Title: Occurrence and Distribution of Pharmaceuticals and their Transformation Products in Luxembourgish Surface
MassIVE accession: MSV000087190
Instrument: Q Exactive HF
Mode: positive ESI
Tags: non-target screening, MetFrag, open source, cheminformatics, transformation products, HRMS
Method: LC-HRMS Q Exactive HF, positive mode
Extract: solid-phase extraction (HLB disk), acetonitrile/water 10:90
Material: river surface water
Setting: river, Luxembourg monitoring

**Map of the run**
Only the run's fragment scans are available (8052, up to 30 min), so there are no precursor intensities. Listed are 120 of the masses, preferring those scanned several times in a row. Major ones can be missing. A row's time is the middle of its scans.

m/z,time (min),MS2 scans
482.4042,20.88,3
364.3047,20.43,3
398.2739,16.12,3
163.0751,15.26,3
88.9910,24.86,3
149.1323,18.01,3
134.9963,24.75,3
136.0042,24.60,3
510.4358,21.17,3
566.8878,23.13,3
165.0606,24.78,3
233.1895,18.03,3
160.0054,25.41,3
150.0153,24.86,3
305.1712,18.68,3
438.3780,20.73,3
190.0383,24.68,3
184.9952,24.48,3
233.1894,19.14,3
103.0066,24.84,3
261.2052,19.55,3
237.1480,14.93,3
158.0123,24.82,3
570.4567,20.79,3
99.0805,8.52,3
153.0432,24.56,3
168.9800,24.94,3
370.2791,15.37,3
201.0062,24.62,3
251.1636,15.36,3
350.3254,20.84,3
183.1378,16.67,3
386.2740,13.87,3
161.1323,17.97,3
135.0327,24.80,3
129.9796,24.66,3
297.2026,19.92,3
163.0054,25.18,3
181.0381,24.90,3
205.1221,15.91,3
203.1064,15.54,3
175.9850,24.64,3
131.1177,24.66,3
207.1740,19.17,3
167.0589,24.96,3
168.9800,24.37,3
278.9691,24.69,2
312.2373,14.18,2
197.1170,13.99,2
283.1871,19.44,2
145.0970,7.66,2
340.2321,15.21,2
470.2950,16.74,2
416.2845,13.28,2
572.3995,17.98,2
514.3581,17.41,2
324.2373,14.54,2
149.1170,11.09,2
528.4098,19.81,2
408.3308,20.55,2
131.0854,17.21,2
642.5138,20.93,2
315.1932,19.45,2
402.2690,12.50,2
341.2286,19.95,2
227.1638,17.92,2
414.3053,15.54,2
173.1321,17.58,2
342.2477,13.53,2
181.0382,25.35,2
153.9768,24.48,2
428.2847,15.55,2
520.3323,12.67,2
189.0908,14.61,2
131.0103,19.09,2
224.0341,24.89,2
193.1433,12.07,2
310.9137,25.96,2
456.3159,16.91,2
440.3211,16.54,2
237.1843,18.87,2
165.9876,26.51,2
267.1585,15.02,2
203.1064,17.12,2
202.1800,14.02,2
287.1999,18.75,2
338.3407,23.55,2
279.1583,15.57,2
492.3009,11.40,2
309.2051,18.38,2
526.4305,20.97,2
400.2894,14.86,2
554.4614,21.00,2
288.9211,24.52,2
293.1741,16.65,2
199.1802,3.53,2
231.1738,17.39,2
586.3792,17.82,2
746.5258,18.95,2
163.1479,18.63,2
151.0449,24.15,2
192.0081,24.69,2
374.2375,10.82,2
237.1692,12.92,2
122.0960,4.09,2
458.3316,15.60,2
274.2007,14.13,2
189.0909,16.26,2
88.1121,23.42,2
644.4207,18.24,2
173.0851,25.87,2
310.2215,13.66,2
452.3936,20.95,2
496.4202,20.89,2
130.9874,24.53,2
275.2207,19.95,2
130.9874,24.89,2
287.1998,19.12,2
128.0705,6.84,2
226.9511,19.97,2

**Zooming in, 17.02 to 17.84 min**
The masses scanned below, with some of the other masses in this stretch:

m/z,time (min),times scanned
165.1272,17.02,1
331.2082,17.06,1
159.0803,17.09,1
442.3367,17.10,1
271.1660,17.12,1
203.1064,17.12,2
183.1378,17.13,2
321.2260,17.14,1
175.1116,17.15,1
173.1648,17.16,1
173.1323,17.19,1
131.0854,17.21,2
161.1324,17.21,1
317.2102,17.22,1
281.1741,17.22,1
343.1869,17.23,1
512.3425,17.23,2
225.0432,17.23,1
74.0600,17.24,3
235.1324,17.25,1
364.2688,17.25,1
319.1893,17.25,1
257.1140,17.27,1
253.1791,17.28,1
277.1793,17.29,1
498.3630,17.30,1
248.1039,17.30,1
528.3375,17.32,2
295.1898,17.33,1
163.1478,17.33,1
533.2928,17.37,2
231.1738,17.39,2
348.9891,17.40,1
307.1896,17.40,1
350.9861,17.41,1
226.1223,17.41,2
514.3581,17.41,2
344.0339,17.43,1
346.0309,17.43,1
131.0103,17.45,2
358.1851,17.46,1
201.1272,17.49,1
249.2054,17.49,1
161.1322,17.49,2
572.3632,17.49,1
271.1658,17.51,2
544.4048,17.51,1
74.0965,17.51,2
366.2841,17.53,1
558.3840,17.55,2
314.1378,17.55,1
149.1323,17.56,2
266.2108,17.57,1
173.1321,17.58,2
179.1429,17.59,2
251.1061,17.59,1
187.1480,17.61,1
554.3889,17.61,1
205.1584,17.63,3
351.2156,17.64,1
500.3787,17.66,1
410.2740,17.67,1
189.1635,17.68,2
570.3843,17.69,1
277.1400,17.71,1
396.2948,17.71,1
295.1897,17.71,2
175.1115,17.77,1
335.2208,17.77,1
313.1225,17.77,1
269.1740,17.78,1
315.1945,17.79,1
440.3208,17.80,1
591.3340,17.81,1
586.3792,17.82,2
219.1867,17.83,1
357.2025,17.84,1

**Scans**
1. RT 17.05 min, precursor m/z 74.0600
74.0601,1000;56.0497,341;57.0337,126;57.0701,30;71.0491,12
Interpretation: Likely formula C3H7NO ([M+H]+, ion C3H8NO+).
Peak assignments:
m/z 56.0497 C3H6N+ (loss of H2O)
m/z 57.0337 C3H5O+ (loss of NH3)
m/z 74.0601 C3H8NO+ (precursor)
Possible structures for C3H7NO [M+H]+ (probability):
Aminoacetone, CC(=O)CN (32%)
something else (68%)

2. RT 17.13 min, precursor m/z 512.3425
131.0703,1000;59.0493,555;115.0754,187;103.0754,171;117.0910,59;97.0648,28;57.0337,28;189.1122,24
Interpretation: Best ion formula, uncertain: C24H50NO10+.
Peak assignments:
m/z 59.0493 C3H7O+
m/z 103.0754 C5H11O2+
m/z 115.0754 C6H11O2+
m/z 117.0910 C6H13O2+
m/z 131.0703 C6H11O3+

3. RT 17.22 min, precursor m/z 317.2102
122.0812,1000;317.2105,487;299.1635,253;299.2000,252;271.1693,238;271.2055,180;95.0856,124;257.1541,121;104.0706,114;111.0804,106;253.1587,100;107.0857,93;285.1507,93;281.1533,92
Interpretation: Best ion formula, uncertain: C20H29O3+.

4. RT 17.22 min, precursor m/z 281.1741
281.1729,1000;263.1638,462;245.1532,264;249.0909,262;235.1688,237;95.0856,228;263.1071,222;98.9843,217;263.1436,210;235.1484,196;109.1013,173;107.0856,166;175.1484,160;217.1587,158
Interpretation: Precursor loses H2O to 263.1638, 2 H2O to 245.1532, CH2O2 to 235.1688, CH2O2 + H2O to 217.1587. Small ions: 109.1013 C8H13+, 107.0856 C8H11+, 95.0856 C7H11+.

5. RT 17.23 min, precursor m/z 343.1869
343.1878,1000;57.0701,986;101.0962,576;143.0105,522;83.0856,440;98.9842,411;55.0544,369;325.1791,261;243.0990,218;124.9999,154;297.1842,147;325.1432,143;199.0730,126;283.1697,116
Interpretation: Likely formula C14H31O7P ([M+H]+, ion C14H32O7P+).
Peak assignments:
m/z 55.0544 C4H7+
m/z 57.0701 C4H9+
m/z 83.0856 C6H11+
m/z 98.9842 H4O4P+
m/z 101.0962 C6H13O+
m/z 124.9999 C2H6O4P+
m/z 143.0105 C2H8O5P+
m/z 199.0730 C6H16O5P+ (loss of C8H16O2)
m/z 243.0990 C8H20O6P+ (loss of C6H12O)
m/z 325.1791 C14H30O6P+ (loss of H2O)
m/z 343.1878 C14H32O7P+ (precursor)
Possible structures for C14H31O7P [M+H]+ (probability):
bis(2-butoxyethyl) 2-hydroxyethyl phosphate, CCCCOCCOP(=O)(OCCO)OCCOCCCC (19%)
CCCCOCCOCCOP(=O)(O)OCCOCCCC (in silico) (5%)
something else (76%)

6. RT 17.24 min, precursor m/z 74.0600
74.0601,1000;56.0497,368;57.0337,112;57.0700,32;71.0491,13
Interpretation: Likely formula C3H7NO ([M+H]+, ion C3H8NO+).
Peak assignments:
m/z 56.0497 C3H6N+ (loss of H2O)
m/z 57.0337 C3H5O+ (loss of NH3)
m/z 74.0601 C3H8NO+ (precursor)
Possible structures for C3H7NO [M+H]+ (probability):
Aminoacetone, CC(=O)CN (32%)
something else (68%)

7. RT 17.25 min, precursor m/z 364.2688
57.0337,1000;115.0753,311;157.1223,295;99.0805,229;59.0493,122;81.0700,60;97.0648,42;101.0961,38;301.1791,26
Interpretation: Likely formula C18H34O6 ([M+NH4]+, ion C18H38NO6+).
Peak assignments:
m/z 57.0337 C3H5O+
m/z 59.0493 C3H7O+
m/z 81.0700 C6H9+
m/z 97.0648 C6H9O+
m/z 99.0805 C6H11O+
m/z 115.0753 C6H11O2+
m/z 157.1223 C9H17O2+

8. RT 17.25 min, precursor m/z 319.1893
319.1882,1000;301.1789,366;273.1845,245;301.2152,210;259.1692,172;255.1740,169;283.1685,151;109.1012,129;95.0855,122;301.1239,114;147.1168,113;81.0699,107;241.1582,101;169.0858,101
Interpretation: Precursor loses H2O to 301.1789, CH2O2 to 273.1845, C2H4O2 to 259.1692, CH2O2 + H2O to 255.1740. Small ions: 147.1168 C11H15+, 109.1012 C8H13+, 95.0855 C7H11+, 81.0699 C6H9+.

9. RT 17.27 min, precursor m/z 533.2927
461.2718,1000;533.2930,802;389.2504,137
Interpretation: Likely formula C24H46O11 ([M+Na]+, ion C24H46NaO11+).
Peak assignments:
m/z 389.2504 C18H38NaO7+ (loss of C6H8O4)
m/z 461.2718 C21H42NaO9+ (loss of C3H4O2)
m/z 533.2930 C24H46NaO11+ (precursor)

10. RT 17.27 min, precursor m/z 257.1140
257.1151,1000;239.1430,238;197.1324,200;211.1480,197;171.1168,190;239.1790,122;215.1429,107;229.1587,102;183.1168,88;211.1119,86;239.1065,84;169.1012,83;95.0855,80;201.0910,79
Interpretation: Best ion formula, uncertain: C14H18NaO3+.

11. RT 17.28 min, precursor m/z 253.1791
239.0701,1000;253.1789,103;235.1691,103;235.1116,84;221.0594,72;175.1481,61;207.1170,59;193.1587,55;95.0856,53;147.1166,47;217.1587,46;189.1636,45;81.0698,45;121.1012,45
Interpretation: Best ion formula, uncertain: C15H25O3+. Some main peaks are unassigned, so the spectrum may be mixed.

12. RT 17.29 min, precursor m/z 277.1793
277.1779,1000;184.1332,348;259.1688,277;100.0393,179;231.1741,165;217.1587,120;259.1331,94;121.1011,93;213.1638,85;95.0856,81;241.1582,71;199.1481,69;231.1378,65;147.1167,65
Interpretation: Precursor loses H2O to 259.1688, CH2O2 to 231.1741, C2H4O2 to 217.1587, CH2O2 + H2O to 213.1638. Small ions: 147.1167 C11H15+, 121.1011 C9H13+, 95.0856 C7H11+.

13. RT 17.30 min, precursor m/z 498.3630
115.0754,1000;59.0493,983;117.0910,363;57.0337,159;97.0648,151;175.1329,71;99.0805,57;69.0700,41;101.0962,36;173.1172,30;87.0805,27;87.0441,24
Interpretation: Likely formula C24H48O9 ([M+NH4]+, ion C24H52NO9+). Class: Organooxygen compounds.
Peak assignments:
m/z 57.0337 C3H5O+
m/z 59.0493 C3H7O+
m/z 69.0700 C5H9+
m/z 97.0648 C6H9O+
m/z 99.0805 C6H11O+
m/z 115.0754 C6H11O2+
m/z 117.0910 C6H13O2+
m/z 175.1329 C9H19O3+

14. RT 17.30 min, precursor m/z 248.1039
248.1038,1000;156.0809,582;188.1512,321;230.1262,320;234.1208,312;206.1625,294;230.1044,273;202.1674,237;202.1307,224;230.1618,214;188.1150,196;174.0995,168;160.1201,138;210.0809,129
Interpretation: Ion formula C15H15NNaO+; adduct and structure open. This ion alone may not settle the call.

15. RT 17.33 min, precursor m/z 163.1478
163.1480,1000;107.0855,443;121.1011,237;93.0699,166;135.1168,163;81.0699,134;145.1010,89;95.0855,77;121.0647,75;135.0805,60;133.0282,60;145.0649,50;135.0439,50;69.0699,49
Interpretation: Ion formula C12H19+; adduct and structure open.
Peak assignments:
m/z 69.0699 C5H9+ (loss of C7H10)
m/z 81.0699 C6H9+ (loss of C6H10)
m/z 93.0699 C7H9+ (loss of C5H10)
m/z 95.0855 C7H11+ (loss of C5H8)
m/z 107.0855 C8H11+ (loss of C4H8)
m/z 121.1011 C9H13+ (loss of C3H6)
m/z 135.1168 C10H15+ (loss of C2H4)
m/z 163.1480 C12H19+ (precursor)

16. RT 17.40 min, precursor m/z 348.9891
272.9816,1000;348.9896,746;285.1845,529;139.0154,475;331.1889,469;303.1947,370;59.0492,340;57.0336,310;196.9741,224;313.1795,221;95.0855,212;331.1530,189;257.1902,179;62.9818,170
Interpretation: Likely Tris(1-chloro-2-propyl)phosphate, CC(CCl)OP(=O)(OC(C)CCl)OC(C)CCl or a close isomer (C9H18Cl3O4P, [M+Na]+).

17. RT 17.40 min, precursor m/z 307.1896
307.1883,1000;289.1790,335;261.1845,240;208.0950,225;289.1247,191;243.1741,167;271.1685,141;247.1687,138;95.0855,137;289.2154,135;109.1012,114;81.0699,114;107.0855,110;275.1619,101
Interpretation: Precursor loses H2O to 289.1790, 2 H2O to 271.1685, CH2O2 to 261.1845, CH2O2 + H2O to 243.1741. Small ions: 109.1012 C8H13+, 107.0855 C8H11+, 95.0855 C7H11+, 81.0699 C6H9+.

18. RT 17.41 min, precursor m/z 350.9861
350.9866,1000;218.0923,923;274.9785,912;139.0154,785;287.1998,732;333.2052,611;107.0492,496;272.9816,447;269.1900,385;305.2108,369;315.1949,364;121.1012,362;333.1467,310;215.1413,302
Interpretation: Small ions: 121.1012 C9H13+, 107.0492 C7H7O+.

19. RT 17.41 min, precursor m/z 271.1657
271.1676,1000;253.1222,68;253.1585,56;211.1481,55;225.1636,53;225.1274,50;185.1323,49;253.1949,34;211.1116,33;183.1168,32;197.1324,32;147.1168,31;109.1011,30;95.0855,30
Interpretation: Best ion formula, uncertain: C16H24NaO2+. This ion alone may not settle the call.
Peak assignments:
m/z 95.0855 C7H11+ (loss of C9H13NaO2)
m/z 109.1011 C8H13+ (loss of C8H11NaO2)
m/z 147.1168 C11H15+ (loss of C5H9NaO2)
m/z 183.1168 C14H15+
m/z 185.1323 C14H17+
m/z 197.1324 C15H17+
m/z 211.1481 C16H19+
m/z 271.1676 C16H24NaO2+ (precursor)

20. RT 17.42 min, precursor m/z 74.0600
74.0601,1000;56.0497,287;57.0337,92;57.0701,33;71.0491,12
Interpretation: Likely formula C3H7NO ([M+H]+, ion C3H8NO+).
Peak assignments:
m/z 56.0497 C3H6N+ (loss of H2O)
m/z 57.0337 C3H5O+ (loss of NH3)
m/z 74.0601 C3H8NO+ (precursor)
Possible structures for C3H7NO [M+H]+ (probability):
Aminoacetone, CC(=O)CN (32%)
something else (68%)

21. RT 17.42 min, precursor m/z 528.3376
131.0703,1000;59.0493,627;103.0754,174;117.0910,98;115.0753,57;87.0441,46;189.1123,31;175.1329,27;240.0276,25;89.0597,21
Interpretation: Appears at about the same time as scan 9, and the two masses fit one molecule, C24H46O11, as [M+Na]+ there and [M+NH4]+ here. So this ion is probably C24H50NO11+.
Peak assignments:
m/z 59.0493 C3H7O+
m/z 87.0441 C4H7O2+
m/z 103.0754 C5H11O2+
m/z 115.0753 C6H11O2+
m/z 117.0910 C6H13O2+
m/z 131.0703 C6H11O3+

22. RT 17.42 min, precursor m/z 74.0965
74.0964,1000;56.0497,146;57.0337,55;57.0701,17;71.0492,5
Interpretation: Best ion formula, uncertain: C4H12N+.

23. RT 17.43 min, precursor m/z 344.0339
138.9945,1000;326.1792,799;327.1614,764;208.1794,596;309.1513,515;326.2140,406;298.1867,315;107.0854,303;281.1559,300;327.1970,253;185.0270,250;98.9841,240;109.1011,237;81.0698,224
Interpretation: Elutes with scan 16, and together they fit one molecule, C9H18Cl3O4P, as [M+Na]+ there and [M+NH4]+ here. The ion is then C9H22Cl3NO4P+.

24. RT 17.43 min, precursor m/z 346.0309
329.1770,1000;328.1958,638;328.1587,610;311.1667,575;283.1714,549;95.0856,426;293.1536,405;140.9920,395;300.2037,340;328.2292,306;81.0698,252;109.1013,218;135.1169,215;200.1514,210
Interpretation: Small ions: 135.1169 C10H15+, 109.1013 C8H13+, 95.0856 C7H11+, 81.0698 C6H9+.

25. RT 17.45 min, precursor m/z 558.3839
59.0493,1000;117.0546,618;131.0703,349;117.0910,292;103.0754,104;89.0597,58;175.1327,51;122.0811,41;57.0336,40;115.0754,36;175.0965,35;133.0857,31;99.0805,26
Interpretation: Likely formula C26H52O11 ([M+NH4]+, ion C26H56NO11+).
Peak assignments:
m/z 57.0336 C3H5O+
m/z 59.0493 C3H7O+
m/z 89.0597 C4H9O2+
m/z 103.0754 C5H11O2+
m/z 117.0546 C5H9O3+
m/z 117.0910 C6H13O2+
m/z 131.0703 C6H11O3+
m/z 175.1327 C9H19O3+
Possible structures for C26H52O11 [M+NH4]+ (probability):
CC(O)COC(C)COC(C)COC(C)COC(C)COC(C)COC(C)COC(C)COCC(=O)O (in silico) (11%)
CC(CO)OCC(C)OCC(C)OCC(C)OCC(C)OCC(C)OCC(C)OCC(C)OCC(=O)O (in silico) (3%)
something else (86%)

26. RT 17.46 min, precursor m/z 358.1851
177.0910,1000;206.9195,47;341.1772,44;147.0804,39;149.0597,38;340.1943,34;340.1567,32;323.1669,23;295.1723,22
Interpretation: Best ion formula, uncertain: C17H28NO7+.
Peak assignments:
m/z 177.0910 C11H13O2+ (loss of C6H15NO5)

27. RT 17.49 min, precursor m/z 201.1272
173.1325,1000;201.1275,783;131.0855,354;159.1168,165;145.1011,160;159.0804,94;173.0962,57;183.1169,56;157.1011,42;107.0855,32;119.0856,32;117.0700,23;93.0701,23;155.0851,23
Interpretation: Ion formula C14H17O+; adduct and structure open.
Peak assignments:
m/z 131.0855 C10H11+ (loss of C4H6O)
m/z 145.1011 C11H13+ (loss of C3H4O)
m/z 157.1011 C12H13+ (loss of C2H4O)
m/z 159.0804 C11H11O+ (loss of C3H6)
m/z 159.1168 C12H15+ (loss of C2H2O)
m/z 173.0962 C12H13O+ (loss of C2H4)
m/z 173.1325 C13H17+ (loss of CO)
m/z 183.1169 C14H15+ (loss of H2O)
m/z 201.1275 C14H17O+ (precursor)

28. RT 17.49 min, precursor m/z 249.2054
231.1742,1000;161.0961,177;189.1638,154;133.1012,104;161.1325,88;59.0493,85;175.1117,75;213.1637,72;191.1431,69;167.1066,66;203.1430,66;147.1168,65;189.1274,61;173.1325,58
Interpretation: Small ions: 59.0493 C3H7O+.

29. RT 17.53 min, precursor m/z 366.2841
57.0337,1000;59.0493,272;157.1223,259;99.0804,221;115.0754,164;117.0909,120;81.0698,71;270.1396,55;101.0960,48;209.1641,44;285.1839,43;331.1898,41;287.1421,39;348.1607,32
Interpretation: Likely formula C18H36O6 ([M+NH4]+, ion C18H40NO6+).
Peak assignments:
m/z 57.0337 C3H5O+
m/z 59.0493 C3H7O+
m/z 81.0698 C6H9+
m/z 99.0804 C6H11O+
m/z 101.0960 C6H13O+
m/z 115.0754 C6H11O2+
m/z 117.0909 C6H13O2+
m/z 157.1223 C9H17O2+
Possible structures for C18H36O6 [M+NH4]+ (probability):
C=CCOCC(C)OCC(C)OCC(C)OCC(C)OCC(C)O (38%)
C=CCOC(C)COC(C)COC(C)COC(C)COC(C)CO (17%)
CC1COC(C)COC(C)COC(C)COC(C)COC(C)CO1 (16%)
something else (29%)

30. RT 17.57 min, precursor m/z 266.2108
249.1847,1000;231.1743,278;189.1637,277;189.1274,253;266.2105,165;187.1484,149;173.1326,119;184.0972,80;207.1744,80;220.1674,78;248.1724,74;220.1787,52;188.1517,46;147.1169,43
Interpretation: Ion formula C16H28NO2+; adduct and structure open.
Peak assignments:
m/z 147.1169 C11H15+ (loss of C5H13NO2)
m/z 173.1326 C13H17+
m/z 187.1484 C14H19+
m/z 189.1274 C13H17O+
m/z 189.1637 C14H21+ (loss of C2H7NO2)
m/z 207.1744 C14H23O+ (loss of C2H5NO)
m/z 231.1743 C16H23O+ (loss of H2O + NH3)
m/z 249.1847 C16H25O2+ (loss of NH3)
m/z 266.2105 C16H28NO2+ (precursor)

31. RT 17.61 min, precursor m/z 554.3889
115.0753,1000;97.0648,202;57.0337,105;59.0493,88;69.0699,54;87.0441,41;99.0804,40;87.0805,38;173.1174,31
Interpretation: Likely formula C27H52O10 ([M+NH4]+, ion C27H56NO10+).
Peak assignments:
m/z 57.0337 C3H5O+
m/z 59.0493 C3H7O+
m/z 69.0699 C5H9+
m/z 87.0441 C4H7O2+
m/z 97.0648 C6H9O+
m/z 115.0753 C6H11O2+
Possible structures for C27H52O10 [M+NH4]+ (probability):
CC(COCC1CO1)OCC(C)OCC(C)OCC(C)OCC(C)OCC(C)OCC(C)OCC1CO1 (11%)
something else (89%)

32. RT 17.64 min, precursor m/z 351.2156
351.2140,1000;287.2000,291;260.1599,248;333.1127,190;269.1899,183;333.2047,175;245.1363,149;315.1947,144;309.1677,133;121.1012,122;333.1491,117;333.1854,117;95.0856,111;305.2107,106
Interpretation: Precursor loses H2O to 333.2047, 2 H2O to 315.1947, C3H6 to 309.1677, CH2O2 + H2O to 287.2000. Small ions: 121.1012 C9H13+, 95.0856 C7H11+.

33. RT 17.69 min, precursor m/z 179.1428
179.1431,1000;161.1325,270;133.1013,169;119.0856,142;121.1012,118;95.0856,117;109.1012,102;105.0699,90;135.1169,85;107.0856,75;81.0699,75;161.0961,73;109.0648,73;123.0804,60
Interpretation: Ion formula C12H19O+; adduct and structure open.
Peak assignments:
m/z 81.0699 C6H9+ (loss of C6H10O)
m/z 95.0856 C7H11+ (loss of C5H8O)
m/z 105.0699 C8H9+ (loss of C4H10O)
m/z 107.0856 C8H11+ (loss of C4H8O)
m/z 109.0648 C7H9O+ (loss of C5H10)
m/z 109.1012 C8H13+ (loss of C4H6O)
m/z 119.0856 C9H11+ (loss of C3H8O)
m/z 121.1012 C9H13+ (loss of C3H6O)
m/z 123.0804 C8H11O+ (loss of C4H8)
m/z 133.1013 C10H13+ (loss of C2H6O)
m/z 135.1169 C10H15+ (loss of C2H4O)
m/z 161.1325 C12H17+ (loss of H2O)
m/z 179.1431 C12H19O+ (precursor)

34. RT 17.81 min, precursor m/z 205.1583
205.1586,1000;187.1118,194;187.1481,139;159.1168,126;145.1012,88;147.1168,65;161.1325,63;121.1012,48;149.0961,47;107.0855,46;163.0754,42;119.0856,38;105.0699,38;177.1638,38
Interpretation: Ion formula C14H21O+; adduct and structure open.
Peak assignments:
m/z 105.0699 C8H9+ (loss of C6H12O)
m/z 107.0855 C8H11+ (loss of C6H10O)
m/z 119.0856 C9H11+ (loss of C5H10O)
m/z 121.1012 C9H13+ (loss of C5H8O)
m/z 145.1012 C11H13+ (loss of C3H8O)
m/z 147.1168 C11H15+ (loss of C3H6O)
m/z 149.0961 C10H13O+ (loss of C4H8)
m/z 159.1168 C12H15+ (loss of C2H6O)
m/z 161.1325 C12H17+ (loss of C2H4O)
m/z 177.1638 C13H21+ (loss of CO)
m/z 187.1481 C14H19+ (loss of H2O)
m/z 205.1586 C14H21O+ (precursor)

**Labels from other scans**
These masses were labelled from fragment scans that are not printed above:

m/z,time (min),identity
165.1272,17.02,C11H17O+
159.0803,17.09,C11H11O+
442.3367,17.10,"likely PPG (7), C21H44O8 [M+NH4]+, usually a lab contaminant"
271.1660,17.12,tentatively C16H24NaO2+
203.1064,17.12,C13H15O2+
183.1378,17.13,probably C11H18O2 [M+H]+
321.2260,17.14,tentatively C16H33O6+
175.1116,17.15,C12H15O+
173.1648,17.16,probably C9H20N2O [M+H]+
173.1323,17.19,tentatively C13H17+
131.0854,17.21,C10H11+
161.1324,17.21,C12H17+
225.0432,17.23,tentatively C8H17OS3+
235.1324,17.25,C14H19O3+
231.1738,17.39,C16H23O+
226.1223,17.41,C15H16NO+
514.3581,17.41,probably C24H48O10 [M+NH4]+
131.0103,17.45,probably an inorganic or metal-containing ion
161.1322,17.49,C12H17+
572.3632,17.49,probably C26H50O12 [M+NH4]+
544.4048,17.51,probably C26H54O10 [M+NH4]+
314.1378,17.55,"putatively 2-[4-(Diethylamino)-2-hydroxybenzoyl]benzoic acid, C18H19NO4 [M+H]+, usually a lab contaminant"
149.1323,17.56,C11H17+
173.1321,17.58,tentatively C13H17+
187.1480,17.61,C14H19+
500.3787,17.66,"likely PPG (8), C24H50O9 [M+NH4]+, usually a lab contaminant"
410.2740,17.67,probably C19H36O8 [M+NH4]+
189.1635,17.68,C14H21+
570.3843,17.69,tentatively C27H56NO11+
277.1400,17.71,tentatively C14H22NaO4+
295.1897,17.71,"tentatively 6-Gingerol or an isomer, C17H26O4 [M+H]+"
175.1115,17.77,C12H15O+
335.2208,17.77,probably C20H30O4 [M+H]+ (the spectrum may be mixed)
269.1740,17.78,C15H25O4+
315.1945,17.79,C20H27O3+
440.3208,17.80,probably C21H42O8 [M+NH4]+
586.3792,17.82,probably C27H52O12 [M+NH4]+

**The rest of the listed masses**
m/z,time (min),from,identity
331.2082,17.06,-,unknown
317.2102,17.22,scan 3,tentatively C20H29O3+
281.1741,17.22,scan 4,unknown
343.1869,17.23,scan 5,probably C14H31O7P [M+H]+
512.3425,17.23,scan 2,tentatively C24H50NO10+
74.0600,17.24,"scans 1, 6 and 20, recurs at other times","probably C3H7NO [M+H]+ (perhaps background, or a peak's tail)"
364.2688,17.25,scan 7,probably C18H34O6 [M+NH4]+
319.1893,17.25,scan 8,unknown
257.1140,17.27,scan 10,tentatively C14H18NaO3+
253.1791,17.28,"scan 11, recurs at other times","tentatively C15H25O3+ (the spectrum may be mixed) (perhaps background, or a peak's tail)"
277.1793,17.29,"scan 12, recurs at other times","unknown (perhaps background, or a peak's tail)"
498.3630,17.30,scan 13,probably C24H48O9 [M+NH4]+
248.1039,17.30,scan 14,probably C15H15NNaO+
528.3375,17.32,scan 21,probably C24H46O11 [M+NH4]+
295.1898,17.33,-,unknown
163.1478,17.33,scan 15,C12H19+
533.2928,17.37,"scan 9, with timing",probably [M+Na]+ of the molecule that gives 528.3375 (C24H46O11)
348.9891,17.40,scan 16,"likely Tris(1-chloro-2-propyl)phosphate or an isomer, C9H18Cl3O4P [M+Na]+, usually a lab contaminant"
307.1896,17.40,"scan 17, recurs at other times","unknown (perhaps background, or a peak's tail)"
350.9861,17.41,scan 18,unknown
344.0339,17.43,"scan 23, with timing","probably [M+NH4]+ of the molecule that gives 348.9891 (likely Tris(1-chloro-2-propyl)phosphate or an isomer), usually a lab contaminant"
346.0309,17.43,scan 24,unknown
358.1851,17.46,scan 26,tentatively C17H28NO7+
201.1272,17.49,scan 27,C14H17O+
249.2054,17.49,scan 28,unknown
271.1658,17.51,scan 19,tentatively C16H24NaO2+
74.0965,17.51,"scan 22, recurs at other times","tentatively C4H12N+ (perhaps background, or a peak's tail)"
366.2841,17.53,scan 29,probably C18H36O6 [M+NH4]+
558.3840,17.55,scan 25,probably C26H52O11 [M+NH4]+
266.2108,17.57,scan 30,C16H28NO2+
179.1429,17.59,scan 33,C12H19O+
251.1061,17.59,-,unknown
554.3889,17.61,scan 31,probably C27H52O10 [M+NH4]+
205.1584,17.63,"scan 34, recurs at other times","C14H21O+ (perhaps background, or a peak's tail)"
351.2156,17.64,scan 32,unknown
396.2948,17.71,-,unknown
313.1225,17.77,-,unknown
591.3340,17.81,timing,probably [M+Na]+ of the molecule that gives 586.3792 (C27H52O12)
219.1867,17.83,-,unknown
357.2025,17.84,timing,probably [M+Na]+ of the molecule that gives 335.2208 (C20H30O4)

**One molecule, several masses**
- At 17.32 min, 2 masses probably come from one molecule, C24H46O11: 528.3375 [M+NH4]+ and 533.2928 [M+Na]+.
- At 17.40 min, 2 masses probably come from one molecule, likely Tris(1-chloro-2-propyl)phosphate or an isomer (C9H18Cl3O4P), usually a lab contaminant: 348.9891 [M+Na]+ and 344.0339 [M+NH4]+.
- At 17.77 min, 2 masses probably come from one molecule, C20H30O4: 335.2208 [M+H]+ and 357.2025 [M+Na]+.
- At 17.82 min, 2 masses probably come from one molecule, C27H52O12: 586.3792 [M+NH4]+ and 591.3340 [M+Na]+.